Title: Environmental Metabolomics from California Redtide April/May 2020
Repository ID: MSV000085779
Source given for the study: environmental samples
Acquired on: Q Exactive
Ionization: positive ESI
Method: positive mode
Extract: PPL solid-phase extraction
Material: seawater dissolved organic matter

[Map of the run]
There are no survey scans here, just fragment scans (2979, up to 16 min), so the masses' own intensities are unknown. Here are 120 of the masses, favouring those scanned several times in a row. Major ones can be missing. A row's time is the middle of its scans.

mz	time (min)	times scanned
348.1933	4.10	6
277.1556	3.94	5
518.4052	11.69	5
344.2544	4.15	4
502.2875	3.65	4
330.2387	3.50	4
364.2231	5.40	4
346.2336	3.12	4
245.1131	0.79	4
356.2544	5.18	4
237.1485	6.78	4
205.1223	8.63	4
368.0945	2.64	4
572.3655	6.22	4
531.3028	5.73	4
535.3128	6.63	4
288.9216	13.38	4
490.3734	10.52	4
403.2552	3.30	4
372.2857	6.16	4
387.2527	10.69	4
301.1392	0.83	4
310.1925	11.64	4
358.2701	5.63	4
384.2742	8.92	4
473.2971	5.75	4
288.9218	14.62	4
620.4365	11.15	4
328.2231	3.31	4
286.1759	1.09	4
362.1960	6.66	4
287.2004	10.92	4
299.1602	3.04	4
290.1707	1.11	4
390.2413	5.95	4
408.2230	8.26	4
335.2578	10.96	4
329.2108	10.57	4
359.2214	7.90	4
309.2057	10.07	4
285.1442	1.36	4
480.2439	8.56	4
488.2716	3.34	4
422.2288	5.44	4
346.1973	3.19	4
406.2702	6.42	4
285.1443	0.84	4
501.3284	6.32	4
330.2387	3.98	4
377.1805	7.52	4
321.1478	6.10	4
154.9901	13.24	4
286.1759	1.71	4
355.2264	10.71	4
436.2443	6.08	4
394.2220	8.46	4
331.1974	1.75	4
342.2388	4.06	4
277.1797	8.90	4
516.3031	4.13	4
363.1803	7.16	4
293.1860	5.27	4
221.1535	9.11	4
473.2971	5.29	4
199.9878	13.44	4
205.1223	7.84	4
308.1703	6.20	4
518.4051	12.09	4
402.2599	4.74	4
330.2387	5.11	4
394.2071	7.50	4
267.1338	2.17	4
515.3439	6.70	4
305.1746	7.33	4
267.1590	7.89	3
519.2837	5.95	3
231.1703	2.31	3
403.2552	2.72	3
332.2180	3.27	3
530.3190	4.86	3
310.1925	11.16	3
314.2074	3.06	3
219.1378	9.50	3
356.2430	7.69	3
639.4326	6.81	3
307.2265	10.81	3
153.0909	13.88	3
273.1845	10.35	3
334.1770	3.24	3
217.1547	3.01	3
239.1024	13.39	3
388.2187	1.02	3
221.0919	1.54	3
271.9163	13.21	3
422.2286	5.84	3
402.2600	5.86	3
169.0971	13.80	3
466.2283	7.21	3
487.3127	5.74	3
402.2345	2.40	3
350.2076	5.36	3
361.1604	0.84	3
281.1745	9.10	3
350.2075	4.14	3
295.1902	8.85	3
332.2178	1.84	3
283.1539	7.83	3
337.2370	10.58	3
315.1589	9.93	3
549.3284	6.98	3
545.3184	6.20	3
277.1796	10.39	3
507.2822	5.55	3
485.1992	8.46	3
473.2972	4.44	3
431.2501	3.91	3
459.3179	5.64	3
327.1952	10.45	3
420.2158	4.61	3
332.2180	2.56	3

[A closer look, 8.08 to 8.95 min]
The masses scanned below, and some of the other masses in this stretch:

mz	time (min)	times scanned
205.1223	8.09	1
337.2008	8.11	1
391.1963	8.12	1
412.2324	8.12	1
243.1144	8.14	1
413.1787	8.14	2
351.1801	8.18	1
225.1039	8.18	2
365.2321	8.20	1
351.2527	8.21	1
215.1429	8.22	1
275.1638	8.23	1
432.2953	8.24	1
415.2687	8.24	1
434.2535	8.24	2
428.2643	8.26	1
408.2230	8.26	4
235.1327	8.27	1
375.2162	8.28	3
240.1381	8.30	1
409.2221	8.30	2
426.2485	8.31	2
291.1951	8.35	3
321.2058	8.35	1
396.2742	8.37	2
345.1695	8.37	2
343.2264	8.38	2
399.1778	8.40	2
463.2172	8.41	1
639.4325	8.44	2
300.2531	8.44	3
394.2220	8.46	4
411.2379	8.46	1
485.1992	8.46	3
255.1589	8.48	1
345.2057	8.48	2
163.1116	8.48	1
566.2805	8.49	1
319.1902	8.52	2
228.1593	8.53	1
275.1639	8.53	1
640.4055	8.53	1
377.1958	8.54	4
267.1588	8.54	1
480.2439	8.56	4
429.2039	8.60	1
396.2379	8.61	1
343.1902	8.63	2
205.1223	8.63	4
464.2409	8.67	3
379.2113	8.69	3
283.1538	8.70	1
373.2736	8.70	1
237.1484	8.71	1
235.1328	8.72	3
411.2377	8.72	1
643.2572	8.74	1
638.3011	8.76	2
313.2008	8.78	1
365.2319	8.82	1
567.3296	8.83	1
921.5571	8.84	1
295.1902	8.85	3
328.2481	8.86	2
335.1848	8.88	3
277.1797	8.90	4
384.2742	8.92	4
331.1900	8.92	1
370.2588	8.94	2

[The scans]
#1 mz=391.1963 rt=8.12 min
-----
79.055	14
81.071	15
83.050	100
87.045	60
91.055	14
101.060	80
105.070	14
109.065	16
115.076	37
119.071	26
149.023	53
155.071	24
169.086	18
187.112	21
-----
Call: Ion formula probably C18H31O9+. Confidence 0.65.
Fragment ions: 79.055 = C6H7+; 81.071 = C6H9+; 83.050 = C5H7O+; 87.045 = C4H7O2+; 91.055 = C7H7+; 101.060 = C5H9O2+; 105.070 = C8H9+; 109.065 = C7H9O+; 115.076 = C6H11O2+; 119.071 = C5H11O3+; 149.023 = C8H5O3+; 155.071 = C8H11O3+; 169.086 = C9H13O3+; 187.112 = C13H15O+

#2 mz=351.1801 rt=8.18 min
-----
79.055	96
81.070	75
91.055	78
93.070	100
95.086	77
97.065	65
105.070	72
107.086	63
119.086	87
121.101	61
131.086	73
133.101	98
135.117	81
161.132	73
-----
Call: Ion formula C19H27O6+; adduct and structure open. Confidence 0.98.
Fragment ions: 79.055 = C6H7+; 81.070 = C6H9+; 91.055 = C7H7+; 93.070 = C7H9+; 95.086 = C7H11+; 97.065 = C6H9O+; 105.070 = C8H9+; 107.086 = C8H11+; 119.086 = C9H11+; 121.101 = C9H13+; 131.086 = C10H11+; 133.101 = C10H13+; 135.117 = C10H15+; 161.132 = C12H17+

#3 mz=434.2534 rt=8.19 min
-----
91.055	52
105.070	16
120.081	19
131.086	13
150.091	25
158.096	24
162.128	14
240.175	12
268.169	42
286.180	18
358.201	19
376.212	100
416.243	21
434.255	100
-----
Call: C24H36NO6+; most likely C24H35NO6 as [M+H]+. No structure assigned. Confidence 0.88.
Fragment ions: 91.055 = C7H7+; 105.070 = C8H9+; 120.081 = C8H10N+; 131.086 = C10H11+; 150.091 = C9H12NO+; 158.096 = C11H12N+; 162.128 = C11H16N+; 240.175 = C17H22N+; 268.169 = C18H22NO+; 286.180 = C18H24NO2+; 358.201 = C21H28NO4+ loss of C3H8O2; 376.212 = C21H30NO5+ loss of C3H6O; 416.243 = C24H34NO5+ loss of H2O; 434.255 = C24H36NO6+ precursor

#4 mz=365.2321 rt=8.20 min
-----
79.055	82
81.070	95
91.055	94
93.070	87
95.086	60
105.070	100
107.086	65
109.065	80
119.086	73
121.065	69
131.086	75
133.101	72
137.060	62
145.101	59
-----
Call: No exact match. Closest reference: 7-hydroxy-1,4a-dimethyl-9-oxo-7-propan-2-yl-2,3,4,4b,5,6,10,10a-octahydrophenanthrene-1-carboxylic acid, CC(C)C1(O)C=C2C(=O)CC3C(C)(C(=O)O)CCCC3(C)C2CC1 ([M+H]+ 335.2217), shifted by +30.0106 (+CH2O). So [M+H]+ of C21H32O5. The link is tentative.
Fragment ions: 79.055 = C6H7+; 81.070 = C6H9+; 91.055 = C7H7+; 93.070 = C7H9+; 95.086 = C7H11+; 105.070 = C8H9+; 107.086 = C8H11+; 109.065 = C7H9O+; 119.086 = C9H11+; 121.065 = C8H9O+; 131.086 = C10H11+; 133.101 = C10H13+; 137.060 = C8H9O2+; 145.101 = C11H13+

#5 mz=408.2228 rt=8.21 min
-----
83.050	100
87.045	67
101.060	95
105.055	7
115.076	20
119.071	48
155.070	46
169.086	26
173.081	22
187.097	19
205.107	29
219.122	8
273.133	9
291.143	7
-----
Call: C18H34NO9+; most likely C18H30O9 as [M+NH4]+. No structure assigned. Confidence 0.98. Likely class: Carboxylic acids and derivatives.
Fragment ions: 83.050 = C5H7O+; 87.045 = C4H7O2+; 101.060 = C5H9O2+; 105.055 = C4H9O3+; 115.076 = C6H11O2+; 119.071 = C5H11O3+; 155.070 = C8H11O3+; 169.086 = C9H13O3+; 173.081 = C8H13O4+; 187.097 = C9H15O4+; 205.107 = C9H17O5+; 219.122 = C10H19O5+; 273.133 = C13H21O6+; 291.143 = C13H23O7+

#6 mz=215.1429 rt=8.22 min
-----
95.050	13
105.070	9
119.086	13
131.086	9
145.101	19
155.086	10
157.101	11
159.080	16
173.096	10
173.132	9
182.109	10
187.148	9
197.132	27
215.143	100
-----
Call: Ion formula C15H19O+; adduct and structure open. Confidence 1.00.
Fragment ions: 95.050 = C6H7O+; 105.070 = C8H9+; 119.086 = C9H11+ loss of C6H8O; 131.086 = C10H11+ loss of C5H8O; 145.101 = C11H13+ loss of C4H6O; 155.086 = C12H11+ loss of C3H8O; 157.101 = C12H13+ loss of C3H6O; 159.080 = C11H11O+ loss of C4H8; 173.096 = C12H13O+ loss of C3H6; 173.132 = C13H17+ loss of C2H2O; 182.109 = C14H14+•; 187.148 = C14H19+ loss of CO; 197.132 = C15H17+ loss of H2O; 215.143 = C15H19O+ precursor

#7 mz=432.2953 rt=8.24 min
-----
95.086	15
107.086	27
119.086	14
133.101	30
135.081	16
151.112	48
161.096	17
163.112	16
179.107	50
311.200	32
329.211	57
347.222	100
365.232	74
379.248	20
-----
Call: Ion formula C22H42NO7+; adduct and structure open. Confidence 0.97.
Fragment ions: 95.086 = C7H11+; 107.086 = C8H11+; 119.086 = C9H11+; 133.101 = C10H13+; 135.081 = C9H11O+; 151.112 = C10H15O+; 161.096 = C11H13O+; 163.112 = C11H15O+; 179.107 = C11H15O2+; 329.211 = C21H29O3+; 347.222 = C21H31O4+; 365.232 = C21H33O5+; 379.248 = C22H35O5+ loss of 2 H2O + NH3

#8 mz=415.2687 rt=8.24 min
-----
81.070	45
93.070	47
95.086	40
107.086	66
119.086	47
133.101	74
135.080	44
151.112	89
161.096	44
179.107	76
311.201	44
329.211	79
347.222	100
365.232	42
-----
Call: C22H39O7+; most likely C22H38O7 as [M+H]+. No structure assigned. Confidence 0.93.
Fragment ions: 81.070 = C6H9+; 93.070 = C7H9+; 95.086 = C7H11+; 107.086 = C8H11+; 119.086 = C9H11+; 133.101 = C10H13+; 135.080 = C9H11O+; 151.112 = C10H15O+; 161.096 = C11H13O+; 179.107 = C11H15O2+; 311.201 = C21H27O2+; 329.211 = C21H29O3+; 347.222 = C21H31O4+; 365.232 = C21H33O5+

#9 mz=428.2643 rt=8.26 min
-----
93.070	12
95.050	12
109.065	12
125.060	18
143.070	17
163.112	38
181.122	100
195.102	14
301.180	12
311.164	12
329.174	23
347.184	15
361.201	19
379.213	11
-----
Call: C22H38NO7+; most likely C22H34O7 as [M+NH4]+. No structure assigned. Confidence 0.97.
Fragment ions: 93.070 = C7H9+; 95.050 = C6H7O+; 109.065 = C7H9O+; 125.060 = C7H9O2+; 143.070 = C7H11O3+; 163.112 = C11H15O+; 181.122 = C11H17O2+; 195.102 = C11H15O3+; 301.180 = C19H25O3+; 311.164 = C20H23O3+; 329.174 = C20H25O4+; 361.201 = C21H29O5+

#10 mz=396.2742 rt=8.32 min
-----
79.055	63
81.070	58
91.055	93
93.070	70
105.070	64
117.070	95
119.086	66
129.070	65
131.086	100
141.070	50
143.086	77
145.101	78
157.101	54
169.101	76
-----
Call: Ion formula C22H38NO5+; adduct and structure open. Confidence 1.00.
Fragment ions: 79.055 = C6H7+; 81.070 = C6H9+; 91.055 = C7H7+; 93.070 = C7H9+; 105.070 = C8H9+; 117.070 = C9H9+; 119.086 = C9H11+; 129.070 = C10H9+; 131.086 = C10H11+; 141.070 = C11H9+; 143.086 = C11H11+; 145.101 = C11H13+; 157.101 = C12H13+; 169.101 = C13H13+

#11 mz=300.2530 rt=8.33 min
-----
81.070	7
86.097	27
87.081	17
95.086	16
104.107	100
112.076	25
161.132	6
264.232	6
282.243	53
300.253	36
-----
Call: C17H34NO3+; most likely C17H33NO3 as [M+H]+. No structure assigned. Confidence 0.93.
Fragment ions: 81.070 = C6H9+; 86.097 = C5H12N+; 87.081 = C5H11O+; 95.086 = C7H11+; 104.107 = C5H14NO+; 112.076 = C6H10NO+; 161.132 = C12H17+; 264.232 = C17H30NO+ loss of 2 H2O; 282.243 = C17H32NO2+ loss of H2O; 300.253 = C17H34NO3+ precursor

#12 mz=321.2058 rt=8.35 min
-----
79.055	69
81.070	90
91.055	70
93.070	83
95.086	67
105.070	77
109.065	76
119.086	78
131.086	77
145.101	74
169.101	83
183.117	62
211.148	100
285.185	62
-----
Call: C19H29O4+; most likely C19H28O4 as [M+H]+. No structure assigned. Confidence 0.84.
Fragment ions: 79.055 = C6H7+; 81.070 = C6H9+; 91.055 = C7H7+; 93.070 = C7H9+; 95.086 = C7H11+; 105.070 = C8H9+; 109.065 = C7H9O+; 119.086 = C9H11+; 131.086 = C10H11+; 145.101 = C11H13+; 169.101 = C13H13+; 211.148 = C16H19+; 285.185 = C19H25O2+ loss of 2 H2O

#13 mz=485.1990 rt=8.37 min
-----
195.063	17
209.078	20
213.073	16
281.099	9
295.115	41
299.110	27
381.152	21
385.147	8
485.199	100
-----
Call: C21H34NaO11+; most likely C21H34O11 as [M+Na]+. No structure assigned. Confidence 1.00. Likely class: Carboxylic acids and derivatives.
Candidates for C21H34O11 [M+Na]+, with the chance of each: COC(=O)CC(C)OC(=O)CC(C)OC(=O)CC(C)OC(=O)CC(C)OC(=O)CC(C)O (in silico) 23%; none of these 77%
Fragment ions: 195.063 = C8H12NaO4+; 209.078 = C9H14NaO4+; 213.073 = C8H14NaO5+; 281.099 = C12H18NaO6+; 295.115 = C13H20NaO6+; 299.110 = C12H20NaO7+; 381.152 = C17H26NaO8+; 385.147 = C16H26NaO9+; 485.199 = C21H34NaO11+ precursor

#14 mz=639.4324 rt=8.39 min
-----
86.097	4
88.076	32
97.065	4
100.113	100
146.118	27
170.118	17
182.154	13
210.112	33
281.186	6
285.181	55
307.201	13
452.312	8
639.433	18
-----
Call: C33H59N4O8+; most likely C33H58N4O8 as [M+H]+. No structure assigned. Confidence 0.91. Likely class: Peptidomimetics.
Fragment ions: 86.097 = C5H12N+; 88.076 = C4H10NO+; 97.065 = C6H9O+; 100.113 = C6H14N+; 146.118 = C7H16NO2+; 170.118 = C9H16NO2+; 182.154 = C11H20NO+; 210.112 = C11H16NO3+; 281.186 = C15H25N2O3+; 285.181 = C14H25N2O4+; 307.201 = C17H27N2O3+; 452.312 = C24H42N3O5+; 639.433 = C33H59N4O8+ precursor

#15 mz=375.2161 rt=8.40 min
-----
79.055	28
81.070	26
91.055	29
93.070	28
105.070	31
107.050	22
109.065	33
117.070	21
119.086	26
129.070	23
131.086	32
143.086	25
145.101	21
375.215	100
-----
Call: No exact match. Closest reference: Canrenoic acid, CC12CCC(=O)C=C1C=CC1C2CCC2(C)C1CCC2(O)CCC(=O)O ([M+H]+ 359.2217), shifted by +15.9949 (+O). So [M+H]+ of C22H30O5. Suggests an extra oxygen (hydroxylated or oxidized form). The link is tentative.
Fragment ions: 79.055 = C6H7+; 81.070 = C6H9+; 91.055 = C7H7+; 93.070 = C7H9+; 105.070 = C8H9+; 107.050 = C7H7O+; 109.065 = C7H9O+; 117.070 = C9H9+; 119.086 = C9H11+; 129.070 = C10H9+; 131.086 = C10H11+; 143.086 = C11H11+; 145.101 = C11H13+; 375.215 = C22H31O5+ precursor

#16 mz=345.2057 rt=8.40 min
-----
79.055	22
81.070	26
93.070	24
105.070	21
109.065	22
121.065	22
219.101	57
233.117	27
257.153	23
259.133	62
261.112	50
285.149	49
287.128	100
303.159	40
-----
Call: Ion formula C21H29O4+; adduct and structure open. Confidence 1.00.
Fragment ions: 79.055 = C6H7+; 81.070 = C6H9+; 93.070 = C7H9+; 105.070 = C8H9+; 109.065 = C7H9O+; 121.065 = C8H9O+; 219.101 = C13H15O3+; 233.117 = C14H17O3+; 257.153 = C17H21O2+ loss of C4H8O2; 259.133 = C16H19O3+ loss of C5H10O; 261.112 = C15H17O4+ loss of C6H12; 285.149 = C18H21O3+ loss of C3H8O; 287.128 = C17H19O4+ loss of C4H10; 303.159 = C18H23O4+ loss of C3H6

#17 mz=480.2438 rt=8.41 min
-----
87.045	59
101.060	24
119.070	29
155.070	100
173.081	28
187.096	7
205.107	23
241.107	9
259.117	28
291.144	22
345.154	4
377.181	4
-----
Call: C21H38NO11+; most likely C21H34O11 as [M+NH4]+. No structure assigned. Confidence 0.99. Likely class: Carboxylic acids and derivatives.
Candidates for C21H34O11 [M+NH4]+, with the chance of each: COC(=O)CC(C)OC(=O)CC(C)OC(=O)CC(C)OC(=O)CC(C)OC(=O)CC(C)O (in silico) 18%; none of these 82%
Fragment ions: 87.045 = C4H7O2+; 101.060 = C5H9O2+; 119.070 = C5H11O3+; 155.070 = C8H11O3+; 173.081 = C8H13O4+; 187.096 = C9H15O4+; 205.107 = C9H17O5+; 241.107 = C12H17O5+; 259.117 = C12H19O6+; 291.144 = C13H23O7+; 345.154 = C16H25O8+; 377.181 = C17H29O9+

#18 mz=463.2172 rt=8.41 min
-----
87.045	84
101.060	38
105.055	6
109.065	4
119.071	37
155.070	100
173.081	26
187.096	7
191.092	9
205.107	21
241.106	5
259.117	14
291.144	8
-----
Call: Elutes with scan 13, and the two masses fit one molecule, C21H34O11, as [M+Na]+ there and [M+H]+ here. That would make the ion C21H35O11+.
Fragment ions: 87.045 = C4H7O2+; 101.060 = C5H9O2+; 105.055 = C4H9O3+; 109.065 = C7H9O+; 119.071 = C5H11O3+; 155.070 = C8H11O3+; 173.081 = C8H13O4+; 187.096 = C9H15O4+; 191.092 = C8H15O5+; 205.107 = C9H17O5+; 241.106 = C12H17O5+; 259.117 = C12H19O6+; 291.144 = C13H23O7+

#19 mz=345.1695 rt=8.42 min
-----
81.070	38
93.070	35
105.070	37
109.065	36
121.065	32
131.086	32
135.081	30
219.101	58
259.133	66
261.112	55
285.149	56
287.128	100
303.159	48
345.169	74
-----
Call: Ion formula C20H25O5+; adduct and structure open. Confidence 1.00.
Fragment ions: 81.070 = C6H9+; 93.070 = C7H9+; 105.070 = C8H9+; 109.065 = C7H9O+; 121.065 = C8H9O+; 131.086 = C10H11+; 135.081 = C9H11O+; 219.101 = C13H15O3+; 259.133 = C16H19O3+ loss of C4H6O2; 261.112 = C15H17O4+ loss of C5H8O; 285.149 = C18H21O3+ loss of C2H4O2; 287.128 = C17H19O4+ loss of C3H6O; 303.159 = C18H23O4+ loss of C2H2O; 345.169 = C20H25O5+ precursor

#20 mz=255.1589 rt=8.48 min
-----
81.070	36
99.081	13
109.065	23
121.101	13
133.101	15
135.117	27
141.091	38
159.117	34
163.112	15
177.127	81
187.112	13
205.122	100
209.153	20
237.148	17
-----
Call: C14H23O4+; most likely C14H22O4 as [M+H]+. No structure assigned. Confidence 0.87.
Fragment ions: 81.070 = C6H9+; 99.081 = C6H11O+; 109.065 = C7H9O+; 121.101 = C9H13+; 133.101 = C10H13+; 135.117 = C10H15+; 141.091 = C8H13O2+; 159.117 = C12H15+; 163.112 = C11H15O+ loss of C3H8O3; 177.127 = C12H17O+ loss of C2H6O3; 187.112 = C13H15O+; 205.122 = C13H17O2+; 209.153 = C13H21O2+ loss of CH2O2; 237.148 = C14H21O3+ loss of H2O

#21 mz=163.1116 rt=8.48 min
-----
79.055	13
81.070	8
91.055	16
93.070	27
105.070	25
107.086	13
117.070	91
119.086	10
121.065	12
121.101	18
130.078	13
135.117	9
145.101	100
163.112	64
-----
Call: Ion formula C11H15O+; adduct and structure open. Confidence 1.00.
Fragment ions: 79.055 = C6H7+ loss of C5H8O; 81.070 = C6H9+ loss of C5H6O; 91.055 = C7H7+ loss of C4H8O; 93.070 = C7H9+ loss of C4H6O; 105.070 = C8H9+ loss of C3H6O; 107.086 = C8H11+ loss of C3H4O; 117.070 = C9H9+ loss of C2H6O; 119.086 = C9H11+ loss of C2H4O; 121.065 = C8H9O+ loss of C3H6; 121.101 = C9H13+ loss of C2H2O; 130.078 = C10H10+•; 135.117 = C10H15+ loss of CO; 145.101 = C11H13+ loss of H2O; 163.112 = C11H15O+ precursor

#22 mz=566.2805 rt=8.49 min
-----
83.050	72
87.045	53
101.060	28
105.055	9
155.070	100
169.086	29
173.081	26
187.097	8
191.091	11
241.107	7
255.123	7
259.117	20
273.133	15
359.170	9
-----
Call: C25H44NO13+; most likely C25H40O13 as [M+NH4]+. No structure assigned. Confidence 1.00.
Fragment ions: 83.050 = C5H7O+; 87.045 = C4H7O2+; 101.060 = C5H9O2+; 105.055 = C4H9O3+; 155.070 = C8H11O3+; 169.086 = C9H13O3+; 173.081 = C8H13O4+; 187.097 = C9H15O4+; 191.091 = C8H15O5+; 241.107 = C12H17O5+; 255.123 = C13H19O5+; 259.117 = C12H19O6+; 273.133 = C13H21O6+; 359.170 = C17H27O8+

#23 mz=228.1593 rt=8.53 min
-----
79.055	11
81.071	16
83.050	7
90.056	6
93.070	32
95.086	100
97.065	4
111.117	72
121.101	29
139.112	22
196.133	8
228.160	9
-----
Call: Ion formula C12H22NO3+; adduct and structure open. Confidence 1.00. Likely class: Carboxylic acids and derivatives. May be an in-source fragment.
Fragment ions: 79.055 = C6H7+; 81.071 = C6H9+; 83.050 = C5H7O+; 90.056 = C3H8NO2+; 93.070 = C7H9+; 95.086 = C7H11+; 97.065 = C6H9O+; 111.117 = C8H15+; 121.101 = C9H13+; 139.112 = C9H15O+ loss of C3H7NO2; 196.133 = C11H18NO2+ loss of CH4O; 228.160 = C12H22NO3+ precursor

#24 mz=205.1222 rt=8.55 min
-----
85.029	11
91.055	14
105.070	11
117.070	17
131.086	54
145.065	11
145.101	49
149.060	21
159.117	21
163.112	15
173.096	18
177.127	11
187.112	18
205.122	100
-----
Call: Ion formula C13H17O2+; adduct and structure open. Confidence 1.00.
Fragment ions: 85.029 = C4H5O2+; 91.055 = C7H7+; 105.070 = C8H9+; 117.070 = C9H9+ loss of C4H8O2; 131.086 = C10H11+ loss of C3H6O2; 145.065 = C10H9O+ loss of C3H8O; 145.101 = C11H13+ loss of C2H4O2; 149.060 = C9H9O2+ loss of C4H8; 159.117 = C12H15+ loss of CH2O2; 163.112 = C11H15O+ loss of C2H2O; 173.096 = C12H13O+ loss of CH4O; 177.127 = C12H17O+ loss of CO; 187.112 = C13H15O+ loss of H2O; 205.122 = C13H17O2+ precursor

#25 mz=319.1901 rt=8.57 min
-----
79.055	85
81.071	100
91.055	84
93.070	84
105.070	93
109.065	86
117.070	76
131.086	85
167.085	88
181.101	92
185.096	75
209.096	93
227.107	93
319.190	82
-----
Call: Ion formula C19H27O4+; adduct and structure open. Confidence 1.00.
Fragment ions: 79.055 = C6H7+; 81.071 = C6H9+; 91.055 = C7H7+; 93.070 = C7H9+; 105.070 = C8H9+; 109.065 = C7H9O+; 117.070 = C9H9+; 131.086 = C10H11+; 167.085 = C13H11+; 185.096 = C13H13O+; 319.190 = C19H27O4+ precursor

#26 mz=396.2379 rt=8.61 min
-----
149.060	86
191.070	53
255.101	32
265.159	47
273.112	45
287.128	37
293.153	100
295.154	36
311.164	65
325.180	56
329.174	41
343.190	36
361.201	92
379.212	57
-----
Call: C21H34NO6+; most likely C21H30O6 as [M+NH4]+. No structure assigned. Confidence 0.99.
Fragment ions: 149.060 = C9H9O2+; 191.070 = C11H11O3+; 265.159 = C19H21O+; 293.153 = C20H21O2+; 295.154 = C16H23O5+; 311.164 = C20H23O3+; 325.180 = C21H25O3+; 329.174 = C20H25O4+; 343.190 = C21H27O4+ loss of 2 H2O + NH3; 361.201 = C21H29O5+ loss of H2O + NH3; 379.212 = C21H31O6+ loss of NH3

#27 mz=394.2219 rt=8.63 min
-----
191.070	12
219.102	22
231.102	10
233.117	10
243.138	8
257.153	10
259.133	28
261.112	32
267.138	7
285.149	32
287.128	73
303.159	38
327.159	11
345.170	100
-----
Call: C21H32NO6+; most likely C21H28O6 as [M+NH4]+. No structure assigned. Confidence 0.97.
Fragment ions: 191.070 = C11H11O3+; 219.102 = C13H15O3+; 231.102 = C14H15O3+; 233.117 = C14H17O3+; 243.138 = C16H19O2+; 257.153 = C17H21O2+; 259.133 = C16H19O3+; 261.112 = C15H17O4+; 267.138 = C18H19O2+; 285.149 = C18H21O3+; 303.159 = C18H23O4+ loss of C3H9NO2; 327.159 = C20H23O4+; 345.170 = C20H25O5+

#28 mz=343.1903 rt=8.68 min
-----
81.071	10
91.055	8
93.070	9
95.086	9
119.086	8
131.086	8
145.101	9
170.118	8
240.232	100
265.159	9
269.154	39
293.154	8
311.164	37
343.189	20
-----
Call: Ion formula probably C21H27O4+. Much of the strong signal is not assigned to this ion.

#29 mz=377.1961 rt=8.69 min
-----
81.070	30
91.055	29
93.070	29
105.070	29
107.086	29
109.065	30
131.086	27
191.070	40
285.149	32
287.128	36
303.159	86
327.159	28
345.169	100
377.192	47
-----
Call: C21H29O6+; most likely C21H28O6 as [M+H]+. No structure assigned. Confidence 0.85.
Fragment ions: 81.070 = C6H9+; 91.055 = C7H7+; 93.070 = C7H9+; 105.070 = C8H9+; 107.086 = C8H11+; 109.065 = C7H9O+; 131.086 = C10H11+; 191.070 = C11H11O3+; 285.149 = C18H21O3+ loss of C3H8O3; 287.128 = C17H19O4+ loss of C4H10O2; 303.159 = C18H23O4+ loss of C3H6O2; 327.159 = C20H23O4+; 345.169 = C20H25O5+ loss of CH4O; 377.192 = C21H29O6+ precursor

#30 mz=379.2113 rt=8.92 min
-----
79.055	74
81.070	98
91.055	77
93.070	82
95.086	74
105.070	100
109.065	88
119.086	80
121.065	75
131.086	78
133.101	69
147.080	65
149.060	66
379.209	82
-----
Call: This mass peaks at the same time as that of scan 26, and the two masses fit one molecule, C21H30O6, as [M+NH4]+ there and [M+H]+ here. C21H30O6, [M+H]+: 18-hydroxycortisol or an isomer (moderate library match). C1CC2(C)C(=CC1=O)CCC1C2C(O)CC2(CO)C1CCC2(O)C(=O)CO Alternative with the same formula: 6-beta-Hydroxycortisol (CC12CCC(=O)C=C1C(O)CC1C2C(O)CC2(C)C1CCC2(O)C(=O)CO).
Fragment ions: 79.055 = C6H7+; 81.070 = C6H9+; 91.055 = C7H7+; 93.070 = C7H9+; 95.086 = C7H11+; 105.070 = C8H9+; 109.065 = C7H9O+; 119.086 = C9H11+; 121.065 = C8H9O+; 131.086 = C10H11+; 133.101 = C10H13+; 147.080 = C10H11O+; 379.209 = C21H31O6+ precursor

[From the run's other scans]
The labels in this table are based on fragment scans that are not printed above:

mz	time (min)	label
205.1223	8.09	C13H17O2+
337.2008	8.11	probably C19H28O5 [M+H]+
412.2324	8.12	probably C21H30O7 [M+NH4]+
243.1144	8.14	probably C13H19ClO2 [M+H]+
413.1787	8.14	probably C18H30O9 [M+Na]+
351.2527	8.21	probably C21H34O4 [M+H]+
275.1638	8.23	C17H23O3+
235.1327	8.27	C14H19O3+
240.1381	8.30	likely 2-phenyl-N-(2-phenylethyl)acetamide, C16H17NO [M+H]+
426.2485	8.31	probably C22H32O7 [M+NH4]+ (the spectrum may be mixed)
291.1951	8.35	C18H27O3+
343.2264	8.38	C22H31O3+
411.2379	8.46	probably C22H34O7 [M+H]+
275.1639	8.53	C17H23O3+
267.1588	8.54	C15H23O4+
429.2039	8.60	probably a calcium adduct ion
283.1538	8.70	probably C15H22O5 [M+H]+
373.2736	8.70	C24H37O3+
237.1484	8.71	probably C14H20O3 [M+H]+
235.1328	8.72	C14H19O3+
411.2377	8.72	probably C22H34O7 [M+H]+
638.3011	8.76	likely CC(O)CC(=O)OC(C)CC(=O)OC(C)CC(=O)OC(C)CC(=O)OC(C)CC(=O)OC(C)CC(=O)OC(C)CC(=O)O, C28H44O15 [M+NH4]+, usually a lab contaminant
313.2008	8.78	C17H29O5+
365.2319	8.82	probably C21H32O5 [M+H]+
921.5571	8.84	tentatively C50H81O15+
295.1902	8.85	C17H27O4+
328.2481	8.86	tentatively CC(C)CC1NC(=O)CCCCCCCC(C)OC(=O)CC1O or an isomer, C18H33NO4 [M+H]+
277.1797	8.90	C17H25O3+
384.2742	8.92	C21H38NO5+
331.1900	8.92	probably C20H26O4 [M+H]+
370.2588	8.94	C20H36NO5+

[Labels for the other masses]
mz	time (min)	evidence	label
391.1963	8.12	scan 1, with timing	probably [M+H]+ of the molecule that gives 413.1787 (C18H30O9)
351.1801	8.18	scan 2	C19H27O6+
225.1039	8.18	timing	probably [M+H-H2O]+ of the molecule that gives 243.1144 (C13H19ClO2)
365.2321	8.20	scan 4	probably C21H32O5 [M+H]+
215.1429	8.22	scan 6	C15H19O+
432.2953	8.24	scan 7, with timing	probably [M+NH4]+ of the molecule that gives 415.2687 (C22H38O7)
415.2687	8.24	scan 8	probably C22H38O7 [M+H]+
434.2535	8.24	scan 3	probably C24H35NO6 [M+H]+
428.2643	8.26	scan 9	probably C22H34O7 [M+NH4]+
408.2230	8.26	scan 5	probably C18H30O9 [M+NH4]+
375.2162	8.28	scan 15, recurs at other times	probably C22H30O5 [M+H]+ (perhaps background, or a peak's tail)
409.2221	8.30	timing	probably [M+H]+ of the molecule that gives 426.2485 (C22H32O7)
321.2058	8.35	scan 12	probably C19H28O4 [M+H]+
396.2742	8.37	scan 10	C22H38NO5+
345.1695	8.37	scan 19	C20H25O5+
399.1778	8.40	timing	probably [M+Na]+ of the molecule that gives 394.2220 (C21H28O6)
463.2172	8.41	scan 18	probably C21H34O11 [M+H]+
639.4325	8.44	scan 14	probably C33H58N4O8 [M+H]+
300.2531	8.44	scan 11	probably C17H33NO3 [M+H]+
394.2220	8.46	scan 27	probably C21H28O6 [M+NH4]+
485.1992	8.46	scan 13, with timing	probably [M+Na]+ of the molecule that gives 463.2172 (C21H34O11)
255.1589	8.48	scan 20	probably C14H22O4 [M+H]+
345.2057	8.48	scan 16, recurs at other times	C21H29O4+ (perhaps background, or a peak's tail)
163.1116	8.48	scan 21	C11H15O+
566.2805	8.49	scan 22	probably C25H40O13 [M+NH4]+
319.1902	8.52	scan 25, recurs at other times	C19H27O4+ (perhaps background, or a peak's tail)
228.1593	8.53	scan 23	C12H22NO3+
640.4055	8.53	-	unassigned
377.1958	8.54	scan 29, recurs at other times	probably C21H28O6 [M+H]+ (perhaps background, or a peak's tail)
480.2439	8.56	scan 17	probably C21H34O11 [M+NH4]+
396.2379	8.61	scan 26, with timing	probably [M+NH4]+ of the molecule that gives 379.2113 (tentatively 18-hydroxycortisol or an isomer)
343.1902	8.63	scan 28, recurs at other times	tentatively C21H27O4+ (the spectrum may be mixed) (perhaps background, or a peak's tail)
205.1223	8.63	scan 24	C13H17O2+
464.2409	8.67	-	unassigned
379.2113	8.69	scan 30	tentatively 18-hydroxycortisol or an isomer, C21H30O6 [M+H]+
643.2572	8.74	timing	probably [M+Na]+ of the molecule that gives 638.3011 (C28H44O15), usually a lab contaminant
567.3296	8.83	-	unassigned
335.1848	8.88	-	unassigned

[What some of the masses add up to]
- At 8.14 min, 2 masses probably come from one molecule, C13H19ClO2: 243.1144 [M+H]+ and 225.1039 [M+H-H2O]+.
- At 8.14 min, 2 masses probably come from one molecule, C18H30O9: 413.1787 [M+Na]+ and 391.1963 [M+H]+.
- At 8.24 min, 2 masses probably come from one molecule, C22H38O7: 415.2687 [M+H]+ and 432.2953 [M+NH4]+.
- At 8.31 min, 2 masses probably come from one molecule, C22H32O7: 426.2485 [M+NH4]+ and 409.2221 [M+H]+.
- At 8.41 min, 2 masses probably come from one molecule, C21H34O11: 463.2172 [M+H]+ and 485.1992 [M+Na]+.
- At 8.46 min, 2 masses probably come from one molecule, C21H28O6: 394.2220 [M+NH4]+ and 399.1778 [M+Na]+.
- At 8.69 min, 2 masses probably come from one molecule, tentatively 18-hydroxycortisol or an isomer (C21H30O6): 379.2113 [M+H]+ and 396.2379 [M+NH4]+.
- At 8.76 min, 2 masses probably come from one molecule, likely CC(O)CC(=O)OC(C)CC(=O)OC(C)CC(=O)OC(C)CC(=O)OC(C)CC(=O)OC(C)CC(=O)OC(C)CC(=O)O (C28H44O15), usually a lab contaminant: 638.3011 [M+NH4]+ and 643.2572 [M+Na]+.